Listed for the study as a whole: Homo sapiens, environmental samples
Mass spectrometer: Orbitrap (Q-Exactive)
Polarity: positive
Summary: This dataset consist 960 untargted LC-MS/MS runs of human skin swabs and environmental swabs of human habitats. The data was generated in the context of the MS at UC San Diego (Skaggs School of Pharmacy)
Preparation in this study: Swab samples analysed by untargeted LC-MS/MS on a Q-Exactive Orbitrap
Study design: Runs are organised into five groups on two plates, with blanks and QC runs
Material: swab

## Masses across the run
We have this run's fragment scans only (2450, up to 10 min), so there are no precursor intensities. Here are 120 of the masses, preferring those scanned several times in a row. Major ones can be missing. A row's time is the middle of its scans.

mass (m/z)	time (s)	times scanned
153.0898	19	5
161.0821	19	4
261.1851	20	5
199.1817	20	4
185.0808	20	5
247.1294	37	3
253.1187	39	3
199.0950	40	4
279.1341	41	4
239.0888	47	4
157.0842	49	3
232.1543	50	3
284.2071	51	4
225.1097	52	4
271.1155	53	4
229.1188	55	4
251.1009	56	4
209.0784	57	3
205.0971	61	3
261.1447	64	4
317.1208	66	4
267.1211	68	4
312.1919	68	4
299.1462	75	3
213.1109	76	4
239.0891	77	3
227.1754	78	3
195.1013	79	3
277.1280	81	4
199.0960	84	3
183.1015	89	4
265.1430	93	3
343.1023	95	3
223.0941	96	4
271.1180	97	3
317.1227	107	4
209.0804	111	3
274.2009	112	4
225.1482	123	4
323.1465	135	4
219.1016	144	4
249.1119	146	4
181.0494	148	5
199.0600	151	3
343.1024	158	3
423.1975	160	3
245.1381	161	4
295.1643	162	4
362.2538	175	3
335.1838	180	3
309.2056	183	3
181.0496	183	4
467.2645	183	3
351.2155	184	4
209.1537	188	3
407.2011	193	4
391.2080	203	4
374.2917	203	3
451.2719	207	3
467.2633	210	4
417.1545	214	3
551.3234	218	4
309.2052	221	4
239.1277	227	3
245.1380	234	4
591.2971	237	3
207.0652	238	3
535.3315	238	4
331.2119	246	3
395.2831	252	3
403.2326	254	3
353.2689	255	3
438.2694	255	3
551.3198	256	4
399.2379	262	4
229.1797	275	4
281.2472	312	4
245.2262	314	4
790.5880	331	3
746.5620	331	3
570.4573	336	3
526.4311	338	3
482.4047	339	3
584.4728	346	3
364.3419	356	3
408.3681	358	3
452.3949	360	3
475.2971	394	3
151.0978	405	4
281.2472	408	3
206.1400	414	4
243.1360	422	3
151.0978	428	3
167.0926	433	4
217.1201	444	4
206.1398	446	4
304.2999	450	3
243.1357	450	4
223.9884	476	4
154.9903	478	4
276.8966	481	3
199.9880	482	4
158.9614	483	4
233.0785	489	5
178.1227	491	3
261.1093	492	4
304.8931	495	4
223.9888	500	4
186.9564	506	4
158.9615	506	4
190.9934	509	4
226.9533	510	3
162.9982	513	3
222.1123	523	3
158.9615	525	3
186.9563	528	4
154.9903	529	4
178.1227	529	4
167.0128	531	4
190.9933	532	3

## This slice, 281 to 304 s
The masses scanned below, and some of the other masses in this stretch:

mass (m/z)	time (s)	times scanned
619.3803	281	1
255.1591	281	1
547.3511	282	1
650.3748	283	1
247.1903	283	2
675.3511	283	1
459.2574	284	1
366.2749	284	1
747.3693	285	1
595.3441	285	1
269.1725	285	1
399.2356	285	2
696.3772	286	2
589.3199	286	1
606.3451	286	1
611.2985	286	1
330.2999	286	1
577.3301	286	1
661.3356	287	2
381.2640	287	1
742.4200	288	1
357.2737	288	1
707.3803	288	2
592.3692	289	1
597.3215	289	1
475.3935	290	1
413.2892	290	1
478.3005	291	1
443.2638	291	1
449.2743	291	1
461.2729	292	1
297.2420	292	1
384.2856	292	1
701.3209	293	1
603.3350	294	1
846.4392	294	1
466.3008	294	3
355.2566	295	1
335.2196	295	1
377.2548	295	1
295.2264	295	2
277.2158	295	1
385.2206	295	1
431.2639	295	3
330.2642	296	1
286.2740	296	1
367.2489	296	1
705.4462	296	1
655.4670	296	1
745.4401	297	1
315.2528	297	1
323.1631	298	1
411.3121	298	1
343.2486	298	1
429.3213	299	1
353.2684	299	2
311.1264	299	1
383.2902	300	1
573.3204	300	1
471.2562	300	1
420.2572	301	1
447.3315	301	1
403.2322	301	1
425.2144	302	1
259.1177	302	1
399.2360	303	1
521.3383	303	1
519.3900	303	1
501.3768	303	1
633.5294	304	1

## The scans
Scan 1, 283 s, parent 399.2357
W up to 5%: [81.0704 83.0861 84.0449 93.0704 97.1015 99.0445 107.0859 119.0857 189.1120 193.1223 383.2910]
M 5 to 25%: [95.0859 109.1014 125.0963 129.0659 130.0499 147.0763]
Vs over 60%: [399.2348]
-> Low-mass fragments fit 147.0763 C5H11N2O3+, 130.0499 C5H8NO3+, 129.0659 C5H9N2O2+, 119.0857 C9H11+, 109.1014 C8H13+, 107.0859 C8H11+, 99.0445 C5H7O2+, 97.1015 C7H13+, 95.0859 C7H11+, 93.0704 C7H9+, 84.0449 C4H6NO+, 83.0861 C6H11+, 81.0704 C6H9+. Often a marker: 84.0449 (glutamate or glutamine fragment); isomers are possible. No formula scored well. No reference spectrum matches.

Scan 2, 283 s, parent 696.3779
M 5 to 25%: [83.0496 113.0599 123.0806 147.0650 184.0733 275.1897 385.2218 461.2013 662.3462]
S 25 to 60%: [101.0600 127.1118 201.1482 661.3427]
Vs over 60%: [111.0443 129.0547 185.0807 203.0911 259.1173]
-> Neutral losses: H2O + NH3 to 661.3427. Low-mass fragments fit 127.1118 C8H15O+, 113.0599 C6H9O2+, 111.0443 C6H7O2+, 101.0600 C5H9O2+, 83.0496 C5H7O+. Formula candidates: C36H58NO10S+, score 0.44; C32H58NO15+, score 0.22. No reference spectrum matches.

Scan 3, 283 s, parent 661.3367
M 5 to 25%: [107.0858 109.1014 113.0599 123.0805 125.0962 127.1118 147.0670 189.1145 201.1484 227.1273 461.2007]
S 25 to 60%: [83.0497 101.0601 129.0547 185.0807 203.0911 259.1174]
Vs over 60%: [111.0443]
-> Low-mass fragments fit 113.0599 C6H9O2+, 111.0443 C6H7O2+, 109.1014 C8H13+, 107.0858 C8H11+, 101.0601 C5H9O2+, 83.0497 C5H7O+. No formula scored well. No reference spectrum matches.

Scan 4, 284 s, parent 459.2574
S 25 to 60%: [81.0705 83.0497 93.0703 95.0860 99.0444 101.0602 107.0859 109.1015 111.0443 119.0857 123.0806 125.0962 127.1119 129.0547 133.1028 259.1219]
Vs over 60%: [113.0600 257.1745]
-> Low-mass fragments fit 129.0547 C6H9O3+, 127.1119 C8H15O+, 119.0857 C9H11+, 113.0600 C6H9O2+, 111.0443 C6H7O2+, 109.1015 C8H13+, 107.0859 C8H11+, 101.0602 C5H9O2+, 99.0444 C5H7O2+, 95.0860 C7H11+, 93.0703 C7H9+, 83.0497 C5H7O+, 81.0705 C6H9+. Formula candidates: C23H39O9+, score 0.45. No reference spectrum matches.

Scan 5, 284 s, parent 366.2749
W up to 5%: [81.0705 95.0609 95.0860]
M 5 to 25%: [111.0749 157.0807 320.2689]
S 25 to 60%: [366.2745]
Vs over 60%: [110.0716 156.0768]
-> Ion C20H36N3O3+, likely [M+H]+ of C20H35N3O3; structure open. Estimated probability 0.96. Class: Carboxylic acids and derivatives.
Chance of each structure for C20H35N3O3 [M+H]+:
C14:0 N-Acyl Histidine, CCCCCCCCCCCCCC(=O)NC(Cc1cnc[nH]1)C(=O)O (0.14)
none of these (0.86)
Annotated peaks:
m/z 81.0705 C6H9+
m/z 95.0860 C7H11+
m/z 110.0716 C5H8N3+
m/z 156.0768 C6H10N3O2+
m/z 320.2689 C19H34N3O+
m/z 366.2745 C20H36N3O3+ precursor

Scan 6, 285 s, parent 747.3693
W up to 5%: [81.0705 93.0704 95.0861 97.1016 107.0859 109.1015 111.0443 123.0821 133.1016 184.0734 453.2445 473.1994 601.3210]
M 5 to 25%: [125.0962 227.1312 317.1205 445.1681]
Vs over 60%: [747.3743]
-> Low-mass fragments fit 133.1016 C10H13+, 111.0443 C6H7O2+, 109.1015 C8H13+, 107.0859 C8H11+, 97.1016 C7H13+, 95.0861 C7H11+, 93.0704 C7H9+, 81.0705 C6H9+. Formula candidates: C38H55N2O13+, score 0.11. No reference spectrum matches.

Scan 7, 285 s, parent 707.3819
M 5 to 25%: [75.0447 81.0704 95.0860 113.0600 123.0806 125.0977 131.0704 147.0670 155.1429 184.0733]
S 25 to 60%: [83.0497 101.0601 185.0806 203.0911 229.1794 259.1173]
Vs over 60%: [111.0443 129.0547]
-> Low-mass fragments fit 131.0704 C6H11O3+, 113.0600 C6H9O2+, 111.0443 C6H7O2+, 101.0601 C5H9O2+, 95.0860 C7H11+, 83.0497 C5H7O+, 81.0704 C6H9+, 75.0447 C3H7O2+. Formula candidates: C34H59O15+, score 0.16. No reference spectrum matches.

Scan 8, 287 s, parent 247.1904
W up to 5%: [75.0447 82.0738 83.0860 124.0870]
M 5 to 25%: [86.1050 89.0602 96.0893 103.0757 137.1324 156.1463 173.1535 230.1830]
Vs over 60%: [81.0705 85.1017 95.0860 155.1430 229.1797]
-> Tentatively the lipid MG 10:0 (C13H26O4, [M+H]+). Estimated probability 0.62.
Annotated peaks:
m/z 81.0705 C6H9+
m/z 85.1017 C6H13+
m/z 89.0602 C4H9O2+
m/z 95.0860 C7H11+
m/z 103.0757 C5H11O2+
m/z 137.1324 C10H17+
m/z 155.1430 C10H19O+
m/z 173.1535 C10H21O2+
m/z 229.1797 C13H25O3+

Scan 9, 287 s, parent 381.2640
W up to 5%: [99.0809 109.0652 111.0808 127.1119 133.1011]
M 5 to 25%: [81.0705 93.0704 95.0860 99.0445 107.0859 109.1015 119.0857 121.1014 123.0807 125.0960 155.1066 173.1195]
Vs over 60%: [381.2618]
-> Tentative composition C22H37O5+. Estimated probability 0.64.
Annotated peaks:
m/z 81.0705 C6H9+
m/z 93.0704 C7H9+
m/z 95.0860 C7H11+
m/z 99.0445 C5H7O2+
m/z 99.0809 C6H11O+
m/z 107.0859 C8H11+
m/z 109.0652 C7H9O+
m/z 109.1015 C8H13+
m/z 111.0808 C7H11O+
m/z 119.0857 C9H11+
m/z 121.1014 C9H13+
m/z 127.1119 C8H15O+
m/z 133.1011 C10H13+
m/z 155.1066 C9H15O2+
m/z 381.2618 C22H37O5+ precursor

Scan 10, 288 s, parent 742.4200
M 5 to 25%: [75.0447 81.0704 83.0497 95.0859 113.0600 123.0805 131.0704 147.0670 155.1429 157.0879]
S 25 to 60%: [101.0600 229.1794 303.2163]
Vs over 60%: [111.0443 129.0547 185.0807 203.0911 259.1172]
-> Ion C34H64NO16+, likely [M+NH4]+ of C34H60O16; structure open. Estimated probability 0.92.
Annotated peaks:
m/z 75.0447 C3H7O2+
m/z 81.0704 C6H9+
m/z 83.0497 C5H7O+
m/z 95.0859 C7H11+
m/z 101.0600 C5H9O2+
m/z 111.0443 C6H7O2+
m/z 113.0600 C6H9O2+
m/z 129.0547 C6H9O3+
m/z 131.0704 C6H11O3+
m/z 155.1429 C10H19O+
m/z 157.0879 C11H11N+•
m/z 185.0807 C9H13O4+
m/z 203.0911 C9H15O5+
m/z 229.1794 C13H25O3+
m/z 259.1172 C12H19O6+
m/z 303.2163 C16H31O5+

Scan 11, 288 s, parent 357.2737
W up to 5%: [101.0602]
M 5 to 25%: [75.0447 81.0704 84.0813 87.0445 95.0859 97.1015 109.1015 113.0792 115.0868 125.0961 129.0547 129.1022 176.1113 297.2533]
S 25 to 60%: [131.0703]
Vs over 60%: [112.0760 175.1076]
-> Ion C19H37N2O4+; neutral C19H36N2O4, RDBE 3; structure open.
Annotated peaks:
m/z 75.0447 C3H7O2+
m/z 81.0704 C6H9+
m/z 84.0813 C5H10N+
m/z 87.0445 C4H7O2+
m/z 95.0859 C7H11+
m/z 97.1015 C7H13+
m/z 101.0602 C5H9O2+
m/z 109.1015 C8H13+
m/z 112.0760 C6H10NO+
m/z 115.0868 C5H11N2O+
m/z 129.0547 C6H9O3+
m/z 129.1022 C6H13N2O+
m/z 131.0703 C6H11O3+
m/z 175.1076 C7H15N2O3+
m/z 297.2533 C17H33N2O2+

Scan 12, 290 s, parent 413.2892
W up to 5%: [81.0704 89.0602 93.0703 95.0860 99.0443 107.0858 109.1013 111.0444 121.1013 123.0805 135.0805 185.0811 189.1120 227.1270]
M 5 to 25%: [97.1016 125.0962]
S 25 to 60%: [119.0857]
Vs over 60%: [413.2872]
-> Formula candidates: C23H41O6+, score 0.88. If right, neutral C23H40O6, [M+H]+. Under C23H41O6+: fragment formulas: 227.1270 C12H19O4+, 189.1120 C9H17O4+, 185.0811 C9H13O4+, 135.0805 C9H11O+, 121.1013 C9H13+, 119.0857 C9H11+, 111.0444 C6H7O2+, 109.1013 C8H13+, 107.0858 C8H11+, 99.0443 C5H7O2+, 97.1016 C7H13+, 95.0860 C7H11+, 93.0703 C7H9+, 81.0704 C6H9+. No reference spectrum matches.

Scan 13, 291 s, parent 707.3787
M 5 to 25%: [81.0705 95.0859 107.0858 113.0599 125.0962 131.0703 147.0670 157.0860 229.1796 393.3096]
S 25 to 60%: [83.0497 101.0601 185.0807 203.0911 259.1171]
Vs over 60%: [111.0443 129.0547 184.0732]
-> Comes out with scan 10, and together they fit one molecule, C34H60O16, as [M+NH4]+ there and [M+H-H2O]+ here. Without that clue: Formula candidates: C41H55O10+, score 0.65. If right, neutral C41H54O10, [M+H]+. Under C41H55O10+: fragment formulas: 259.1171 C12H19O6+, 229.1796 C13H25O3+, 203.0911 C9H15O5+, 185.0807 C9H13O4+, 157.0860 C8H13O3+, 131.0703 C6H11O3+, 129.0547 C6H9O3+, 113.0599 C6H9O2+, 111.0443 C6H7O2+, 107.0858 C8H11+, 101.0601 C5H9O2+, 95.0859 C7H11+, 83.0497 C5H7O+, 81.0705 C6H9+. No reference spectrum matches.

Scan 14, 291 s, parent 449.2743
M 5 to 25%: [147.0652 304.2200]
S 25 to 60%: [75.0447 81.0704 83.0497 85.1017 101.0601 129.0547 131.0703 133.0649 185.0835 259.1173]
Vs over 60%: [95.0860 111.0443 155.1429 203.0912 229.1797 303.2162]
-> Tentative composition C22H41O9+. Another ion of the same compound would help confirm this. Estimated probability 0.73.
Annotated peaks:
m/z 75.0447 C3H7O2+
m/z 81.0704 C6H9+
m/z 83.0497 C5H7O+
m/z 85.1017 C6H13+
m/z 95.0860 C7H11+
m/z 101.0601 C5H9O2+
m/z 111.0443 C6H7O2+
m/z 129.0547 C6H9O3+
m/z 131.0703 C6H11O3+
m/z 133.0649 C9H9O+
m/z 147.0652 C6H11O4+
m/z 155.1429 C10H19O+
m/z 203.0912 C9H15O5+
m/z 229.1797 C13H25O3+
m/z 259.1173 C12H19O6+
m/z 303.2162 C16H31O5+

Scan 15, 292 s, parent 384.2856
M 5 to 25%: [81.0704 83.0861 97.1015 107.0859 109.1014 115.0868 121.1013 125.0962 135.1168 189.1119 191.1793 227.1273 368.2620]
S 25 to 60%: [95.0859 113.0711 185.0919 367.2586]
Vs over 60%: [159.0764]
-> Lipid FA 14:1 amide of citrulline (C20H37N3O4, [M+H]+), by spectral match. Class: N-acyl amide.
Annotated peaks:
m/z 81.0704 C6H9+
m/z 83.0861 C6H11+
m/z 95.0859 C7H11+
m/z 97.1015 C7H13+
m/z 107.0859 C8H11+
m/z 109.1014 C8H13+
m/z 113.0711 C5H9N2O+
m/z 115.0868 C5H11N2O+
m/z 121.1013 C9H13+
m/z 135.1168 C10H15+
m/z 159.0764 C6H11N2O3+
m/z 191.1793 C14H23+
m/z 367.2586 C20H35N2O4+

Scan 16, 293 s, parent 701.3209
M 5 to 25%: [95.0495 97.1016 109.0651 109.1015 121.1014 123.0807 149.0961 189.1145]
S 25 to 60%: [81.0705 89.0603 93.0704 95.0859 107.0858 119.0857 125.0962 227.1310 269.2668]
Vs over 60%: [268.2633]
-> Low-mass fragments fit 121.1014 C9H13+, 119.0857 C9H11+, 109.1015 C8H13+, 109.0651 C7H9O+, 107.0858 C8H11+, 97.1016 C7H13+, 95.0859 C7H11+, 95.0495 C6H7O+, 93.0704 C7H9+, 89.0603 C4H9O2+, 81.0705 C6H9+. Often a marker: 89.0603 (polyethylene glycol unit); isomers are possible. No formula scored well. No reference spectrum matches.

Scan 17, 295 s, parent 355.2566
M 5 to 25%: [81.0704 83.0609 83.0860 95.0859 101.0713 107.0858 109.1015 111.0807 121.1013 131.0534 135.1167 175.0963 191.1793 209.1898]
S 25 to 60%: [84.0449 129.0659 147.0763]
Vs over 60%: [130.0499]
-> Ion C19H35N2O4+, likely [M+H]+ of C19H34N2O4; structure open. Estimated probability 0.96. Class: Carboxylic acids and derivatives.
Annotated peaks:
m/z 81.0704 C6H9+
m/z 83.0609 C4H7N2+
m/z 83.0860 C6H11+
m/z 84.0449 C4H6NO+
m/z 95.0859 C7H11+
m/z 101.0713 C4H9N2O+
m/z 107.0858 C8H11+
m/z 109.1015 C8H13+
m/z 111.0807 C7H11O+
m/z 121.1013 C9H13+
m/z 129.0659 C5H9N2O2+
m/z 130.0499 C5H8NO3+
m/z 135.1167 C10H15+
m/z 147.0763 C5H11N2O3+
m/z 175.0963 C8H15O4+
m/z 191.1793 C14H23+
m/z 209.1898 C14H25O+

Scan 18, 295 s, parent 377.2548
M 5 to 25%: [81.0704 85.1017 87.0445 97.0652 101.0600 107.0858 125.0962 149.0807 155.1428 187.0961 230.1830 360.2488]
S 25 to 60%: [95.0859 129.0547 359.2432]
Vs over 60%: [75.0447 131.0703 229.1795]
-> Tentative composition C19H37O7+. Another ion of the same compound would help confirm this. Estimated probability 0.73.
Annotated peaks:
m/z 75.0447 C3H7O2+
m/z 81.0704 C6H9+
m/z 85.1017 C6H13+
m/z 87.0445 C4H7O2+
m/z 95.0859 C7H11+
m/z 97.0652 C6H9O+
m/z 101.0600 C5H9O2+
m/z 107.0858 C8H11+
m/z 129.0547 C6H9O3+
m/z 131.0703 C6H11O3+
m/z 149.0807 C6H13O4+
m/z 155.1428 C10H19O+
m/z 187.0961 C9H15O4+
m/z 229.1795 C13H25O3+
m/z 359.2432 C19H35O6+

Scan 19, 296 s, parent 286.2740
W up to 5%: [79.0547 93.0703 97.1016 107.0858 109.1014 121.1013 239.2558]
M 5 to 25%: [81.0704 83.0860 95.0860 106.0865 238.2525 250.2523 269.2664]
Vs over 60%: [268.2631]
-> Ion C17H36NO2+, likely [M+H]+ of C17H35NO2; structure open. Estimated probability 0.97. Class: Organooxygen compounds.
Annotated peaks:
m/z 81.0704 C6H9+
m/z 83.0860 C6H11+
m/z 93.0703 C7H9+
m/z 95.0860 C7H11+
m/z 106.0865 C4H12NO2+
m/z 109.1014 C8H13+
m/z 121.1013 C9H13+
m/z 238.2525 C16H32N+
m/z 250.2523 C17H32N+
m/z 268.2631 C17H34NO+

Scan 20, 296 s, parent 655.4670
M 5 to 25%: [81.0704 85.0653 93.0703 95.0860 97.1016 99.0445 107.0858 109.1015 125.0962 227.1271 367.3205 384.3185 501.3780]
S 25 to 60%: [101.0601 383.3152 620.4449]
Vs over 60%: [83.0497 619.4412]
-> Low-mass fragments fit 109.1015 C8H13+, 107.0858 C8H11+, 101.0601 C5H9O2+, 99.0445 C5H7O2+, 97.1016 C7H13+, 95.0860 C7H11+, 93.0703 C7H9+, 85.0653 C5H9O+, 83.0497 C5H7O+, 81.0704 C6H9+. No formula scored well. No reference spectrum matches.

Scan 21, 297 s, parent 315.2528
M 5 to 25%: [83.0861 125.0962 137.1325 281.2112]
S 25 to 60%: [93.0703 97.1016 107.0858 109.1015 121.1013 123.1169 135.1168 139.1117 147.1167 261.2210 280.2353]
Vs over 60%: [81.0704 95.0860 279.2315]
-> Ion C18H35O4+, likely [M+H]+ of C18H34O4; structure open. Estimated probability 0.80.
Chance of each structure for C18H34O4 [M+H]+:
18-hydroxy-(9,10)-epoxy-octadecanoate, O=C(O)CCCCCCCC1OC1CCCCCCCCO (0.10)
none of these (0.90)
Annotated peaks:
m/z 81.0704 C6H9+
m/z 83.0861 C6H11+
m/z 93.0703 C7H9+
m/z 95.0860 C7H11+
m/z 97.1016 C7H13+
m/z 107.0858 C8H11+
m/z 109.1015 C8H13+
m/z 121.1013 C9H13+
m/z 123.1169 C9H15+
m/z 135.1168 C10H15+
m/z 137.1325 C10H17+
m/z 139.1117 C9H15O+
m/z 147.1167 C11H15+
m/z 261.2210 C18H29O+
m/z 279.2315 C18H31O2+
m/z 281.2112 C17H29O3+

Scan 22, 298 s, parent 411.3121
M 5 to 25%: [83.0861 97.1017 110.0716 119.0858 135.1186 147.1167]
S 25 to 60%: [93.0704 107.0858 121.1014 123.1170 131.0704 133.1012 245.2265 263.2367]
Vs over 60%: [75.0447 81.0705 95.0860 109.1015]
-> Tentative composition C24H43O5+. Another ion of the same compound would help confirm this. Estimated probability 0.73.
Annotated peaks:
m/z 75.0447 C3H7O2+
m/z 81.0705 C6H9+
m/z 83.0861 C6H11+
m/z 93.0704 C7H9+
m/z 95.0860 C7H11+
m/z 97.1017 C7H13+
m/z 107.0858 C8H11+
m/z 109.1015 C8H13+
m/z 119.0858 C9H11+
m/z 121.1014 C9H13+
m/z 123.1170 C9H15+
m/z 131.0704 C6H11O3+
m/z 133.1012 C10H13+
m/z 147.1167 C11H15+
m/z 245.2265 C18H29+
m/z 263.2367 C18H31O+

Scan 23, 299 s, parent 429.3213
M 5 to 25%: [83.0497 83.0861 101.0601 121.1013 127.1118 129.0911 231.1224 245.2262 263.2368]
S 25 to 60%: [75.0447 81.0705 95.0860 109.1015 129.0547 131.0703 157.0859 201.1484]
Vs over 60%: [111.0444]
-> Tentative composition C24H45O6+. Estimated probability 0.86.
Annotated peaks:
m/z 75.0447 C3H7O2+
m/z 81.0705 C6H9+
m/z 83.0497 C5H7O+
m/z 83.0861 C6H11+
m/z 95.0860 C7H11+
m/z 101.0601 C5H9O2+
m/z 109.1015 C8H13+
m/z 111.0444 C6H7O2+
m/z 121.1013 C9H13+
m/z 127.1118 C8H15O+
m/z 129.0547 C6H9O3+
m/z 129.0911 C7H13O2+
m/z 131.0703 C6H11O3+
m/z 157.0859 C8H13O3+
m/z 201.1484 C11H21O3+
m/z 231.1224 C11H19O5+
m/z 263.2368 C18H31O+

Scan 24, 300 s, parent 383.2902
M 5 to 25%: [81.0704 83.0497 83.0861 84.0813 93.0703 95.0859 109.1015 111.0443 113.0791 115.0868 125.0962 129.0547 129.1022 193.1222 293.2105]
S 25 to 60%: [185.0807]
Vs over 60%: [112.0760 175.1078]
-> Ion C21H39N2O4+, likely [M+H]+ of C21H38N2O4; structure open. Estimated probability 0.76. Class: Carboxylic acids and derivatives.
Annotated peaks:
m/z 81.0704 C6H9+
m/z 83.0497 C5H7O+
m/z 83.0861 C6H11+
m/z 84.0813 C5H10N+
m/z 93.0703 C7H9+
m/z 95.0859 C7H11+
m/z 109.1015 C8H13+
m/z 111.0443 C6H7O2+
m/z 112.0760 C6H10NO+
m/z 115.0868 C5H11N2O+
m/z 129.0547 C6H9O3+
m/z 129.1022 C6H13N2O+
m/z 175.1078 C7H15N2O3+
m/z 185.0807 C9H13O4+
m/z 193.1222 C12H17O2+
m/z 293.2105 C18H29O3+

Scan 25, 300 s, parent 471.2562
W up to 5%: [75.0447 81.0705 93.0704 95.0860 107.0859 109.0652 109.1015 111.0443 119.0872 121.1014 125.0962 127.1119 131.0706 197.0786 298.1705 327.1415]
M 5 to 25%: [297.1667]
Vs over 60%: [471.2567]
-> Ion C22H40NaO9+, likely [M+Na]+ of C22H40O9; structure open. Another ion of the same compound would help confirm this. Estimated probability 0.93.
Annotated peaks:
m/z 75.0447 C3H7O2+
m/z 81.0705 C6H9+
m/z 93.0704 C7H9+
m/z 95.0860 C7H11+
m/z 107.0859 C8H11+
m/z 109.0652 C7H9O+
m/z 109.1015 C8H13+
m/z 111.0443 C6H7O2+
m/z 121.1014 C9H13+
m/z 127.1119 C8H15O+
m/z 131.0706 C6H11O3+
m/z 197.0786 C8H14NaO4+
m/z 297.1667 C14H26NaO5+
m/z 327.1415 C14H24NaO7+
m/z 471.2567 C22H40NaO9+ precursor

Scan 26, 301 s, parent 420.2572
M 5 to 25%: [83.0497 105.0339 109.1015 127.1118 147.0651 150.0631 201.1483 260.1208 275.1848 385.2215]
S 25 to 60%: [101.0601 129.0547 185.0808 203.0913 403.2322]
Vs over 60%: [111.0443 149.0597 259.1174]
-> Ion C20H38NO8+, likely [M+NH4]+ of C20H34O8; structure open. Estimated probability 0.77.
Annotated peaks:
m/z 83.0497 C5H7O+
m/z 101.0601 C5H9O2+
m/z 105.0339 C7H5O+
m/z 109.1015 C8H13+
m/z 111.0443 C6H7O2+
m/z 127.1118 C8H15O+
m/z 129.0547 C6H9O3+
m/z 147.0651 C6H11O4+
m/z 149.0597 C9H9O2+
m/z 185.0808 C9H13O4+
m/z 201.1483 C11H21O3+
m/z 203.0913 C9H15O5+
m/z 259.1174 C12H19O6+
m/z 275.1848 C14H27O5+
m/z 385.2215 C20H33O7+
m/z 403.2322 C20H35O8+

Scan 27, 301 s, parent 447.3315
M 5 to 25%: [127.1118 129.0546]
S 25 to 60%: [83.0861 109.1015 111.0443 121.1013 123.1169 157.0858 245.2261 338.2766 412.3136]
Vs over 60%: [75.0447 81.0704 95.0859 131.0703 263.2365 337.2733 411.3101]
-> Tentative composition C24H47O7+. Another ion of the same compound would help confirm this. Estimated probability 0.70.
Annotated peaks:
m/z 75.0447 C3H7O2+
m/z 81.0704 C6H9+
m/z 83.0861 C6H11+
m/z 95.0859 C7H11+
m/z 109.1015 C8H13+
m/z 111.0443 C6H7O2+
m/z 121.1013 C9H13+
m/z 123.1169 C9H15+
m/z 127.1118 C8H15O+
m/z 129.0546 C6H9O3+
m/z 131.0703 C6H11O3+
m/z 157.0858 C8H13O3+
m/z 245.2261 C18H29+
m/z 337.2733 C21H37O3+
m/z 411.3101 C24H43O5+

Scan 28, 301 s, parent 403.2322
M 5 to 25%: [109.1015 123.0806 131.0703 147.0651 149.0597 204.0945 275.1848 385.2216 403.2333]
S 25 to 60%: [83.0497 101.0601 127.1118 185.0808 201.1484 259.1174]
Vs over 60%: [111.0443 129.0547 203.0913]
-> Appears at about the same time as scan 26, and together they fit one molecule, C20H34O8, as [M+NH4]+ there and [M+H]+ here. So this ion is probably C20H35O8+.
Annotated peaks:
m/z 83.0497 C5H7O+
m/z 101.0601 C5H9O2+
m/z 109.1015 C8H13+
m/z 111.0443 C6H7O2+
m/z 127.1118 C8H15O+
m/z 129.0547 C6H9O3+
m/z 131.0703 C6H11O3+
m/z 147.0651 C6H11O4+
m/z 149.0597 C9H9O2+
m/z 185.0808 C9H13O4+
m/z 201.1484 C11H21O3+
m/z 203.0913 C9H15O5+
m/z 259.1174 C12H19O6+
m/z 275.1848 C14H27O5+
m/z 385.2216 C20H33O7+
m/z 403.2333 C20H35O8+ precursor

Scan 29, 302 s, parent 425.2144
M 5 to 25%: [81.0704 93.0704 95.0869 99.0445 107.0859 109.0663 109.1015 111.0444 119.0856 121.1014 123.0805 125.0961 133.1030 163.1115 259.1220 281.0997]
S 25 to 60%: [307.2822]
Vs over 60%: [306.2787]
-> Low-mass fragments fit 121.1014 C9H13+, 119.0856 C9H11+, 111.0444 C6H7O2+, 109.1015 C8H13+, 107.0859 C8H11+, 99.0445 C5H7O2+, 93.0704 C7H9+, 81.0704 C6H9+. No formula scored well. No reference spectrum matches.

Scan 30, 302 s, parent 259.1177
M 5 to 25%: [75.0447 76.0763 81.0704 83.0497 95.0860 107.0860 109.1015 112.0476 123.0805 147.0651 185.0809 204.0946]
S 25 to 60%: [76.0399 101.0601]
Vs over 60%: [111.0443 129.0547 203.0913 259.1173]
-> Tentative composition C12H19O6+. Estimated probability 0.83.
Annotated peaks:
m/z 75.0447 C3H7O2+
m/z 81.0704 C6H9+
m/z 83.0497 C5H7O+
m/z 95.0860 C7H11+
m/z 101.0601 C5H9O2+
m/z 107.0860 C8H11+
m/z 109.1015 C8H13+
m/z 111.0443 C6H7O2+
m/z 129.0547 C6H9O3+
m/z 147.0651 C6H11O4+
m/z 185.0809 C9H13O4+
m/z 203.0913 C9H15O5+
m/z 259.1173 C12H19O6+ precursor

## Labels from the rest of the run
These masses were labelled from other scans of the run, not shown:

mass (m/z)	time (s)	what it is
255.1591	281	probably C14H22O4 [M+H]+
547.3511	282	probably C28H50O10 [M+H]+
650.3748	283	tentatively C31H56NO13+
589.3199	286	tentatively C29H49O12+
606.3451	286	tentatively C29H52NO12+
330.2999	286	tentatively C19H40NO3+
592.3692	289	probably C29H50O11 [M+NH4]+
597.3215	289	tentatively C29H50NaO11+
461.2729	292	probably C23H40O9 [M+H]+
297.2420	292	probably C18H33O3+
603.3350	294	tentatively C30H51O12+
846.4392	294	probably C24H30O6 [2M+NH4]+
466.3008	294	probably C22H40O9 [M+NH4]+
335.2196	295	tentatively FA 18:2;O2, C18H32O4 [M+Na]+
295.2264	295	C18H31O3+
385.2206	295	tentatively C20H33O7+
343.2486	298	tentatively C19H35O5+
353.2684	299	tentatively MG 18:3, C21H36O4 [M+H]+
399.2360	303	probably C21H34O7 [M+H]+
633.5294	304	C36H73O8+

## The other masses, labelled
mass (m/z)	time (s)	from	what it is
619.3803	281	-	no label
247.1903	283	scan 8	tentatively MG 10:0, C13H26O4 [M+H]+
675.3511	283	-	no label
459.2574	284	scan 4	no label
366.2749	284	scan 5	probably C20H35N3O3 [M+H]+
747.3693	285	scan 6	no label
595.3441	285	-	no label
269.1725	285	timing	probably [M+Na]+ of the molecule that gives 247.1903 (tentatively MG 10:0)
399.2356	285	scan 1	no label
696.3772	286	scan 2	no label
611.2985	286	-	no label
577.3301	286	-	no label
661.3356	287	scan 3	no label
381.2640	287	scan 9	tentatively C22H37O5+
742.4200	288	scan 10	probably C34H60O16 [M+NH4]+
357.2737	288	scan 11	C19H37N2O4+
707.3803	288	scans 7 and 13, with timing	probably [M+H-H2O]+ of the molecule that gives 742.4200 (C34H60O16)
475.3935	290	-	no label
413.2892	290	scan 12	no label
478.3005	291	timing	probably [M+NH4]+ of the molecule that gives 461.2729 (C23H40O9)
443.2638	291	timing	probably [M+H-H2O]+ of the molecule that gives 461.2729 (C23H40O9)
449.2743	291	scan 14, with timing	probably [M+H]+ of the molecule that gives 466.3008 (C22H40O9)
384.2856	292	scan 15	putatively FA 14:1 amide of citrulline, C20H37N3O4 [M+H]+
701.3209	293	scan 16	no label
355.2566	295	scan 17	probably C19H34N2O4 [M+H]+
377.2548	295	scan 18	tentatively C19H37O7+
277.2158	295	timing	probably [M+H-2H2O]+ of the molecule that gives 335.2196 (tentatively FA 18:2;O2)
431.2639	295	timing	probably [M+H-H2O]+ of the molecule that gives 466.3008 (C22H40O9)
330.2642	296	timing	probably [M+NH4]+ of the molecule that gives 335.2196 (tentatively FA 18:2;O2)
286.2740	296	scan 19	probably C17H35NO2 [M+H]+
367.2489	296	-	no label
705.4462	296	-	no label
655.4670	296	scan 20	no label
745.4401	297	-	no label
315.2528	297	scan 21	probably C18H34O4 [M+H]+
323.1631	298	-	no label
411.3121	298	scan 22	tentatively C24H43O5+
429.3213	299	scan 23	tentatively C24H45O6+
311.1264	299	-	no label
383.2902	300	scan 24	probably C21H38N2O4 [M+H]+
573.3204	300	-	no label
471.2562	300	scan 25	probably C22H40O9 [M+Na]+
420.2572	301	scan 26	probably C20H34O8 [M+NH4]+
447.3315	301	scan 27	tentatively C24H47O7+
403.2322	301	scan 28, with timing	probably [M+H]+ of the molecule that gives 420.2572 (C20H34O8)
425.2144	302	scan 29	no label
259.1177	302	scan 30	tentatively C12H19O6+
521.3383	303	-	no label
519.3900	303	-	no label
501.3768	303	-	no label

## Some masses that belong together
- At 283 s, 2 masses probably come from one molecule, tentatively MG 10:0 (C13H26O4): 247.1903 [M+H]+ and 269.1725 [M+Na]+.
- At 288 s, 2 masses probably come from one molecule, C34H60O16: 742.4200 [M+NH4]+ and 707.3803 [M+H-H2O]+.
- At 292 s, 3 masses probably come from one molecule, C23H40O9: 461.2729 [M+H]+, 478.3005 [M+NH4]+ and 443.2638 [M+H-H2O]+.
- At 294 s, 3 masses probably come from one molecule, C22H40O9: 466.3008 [M+NH4]+, 449.2743 [M+H]+ and 431.2639 [M+H-H2O]+.
- At 295 s, 3 masses probably come from one molecule, tentatively FA 18:2;O2 (C18H32O4): 335.2196 [M+Na]+, 330.2642 [M+NH4]+ and 277.2158 [M+H-2H2O]+.
- At 301 s, 2 masses probably come from one molecule, C20H34O8: 420.2572 [M+NH4]+ and 403.2322 [M+H]+.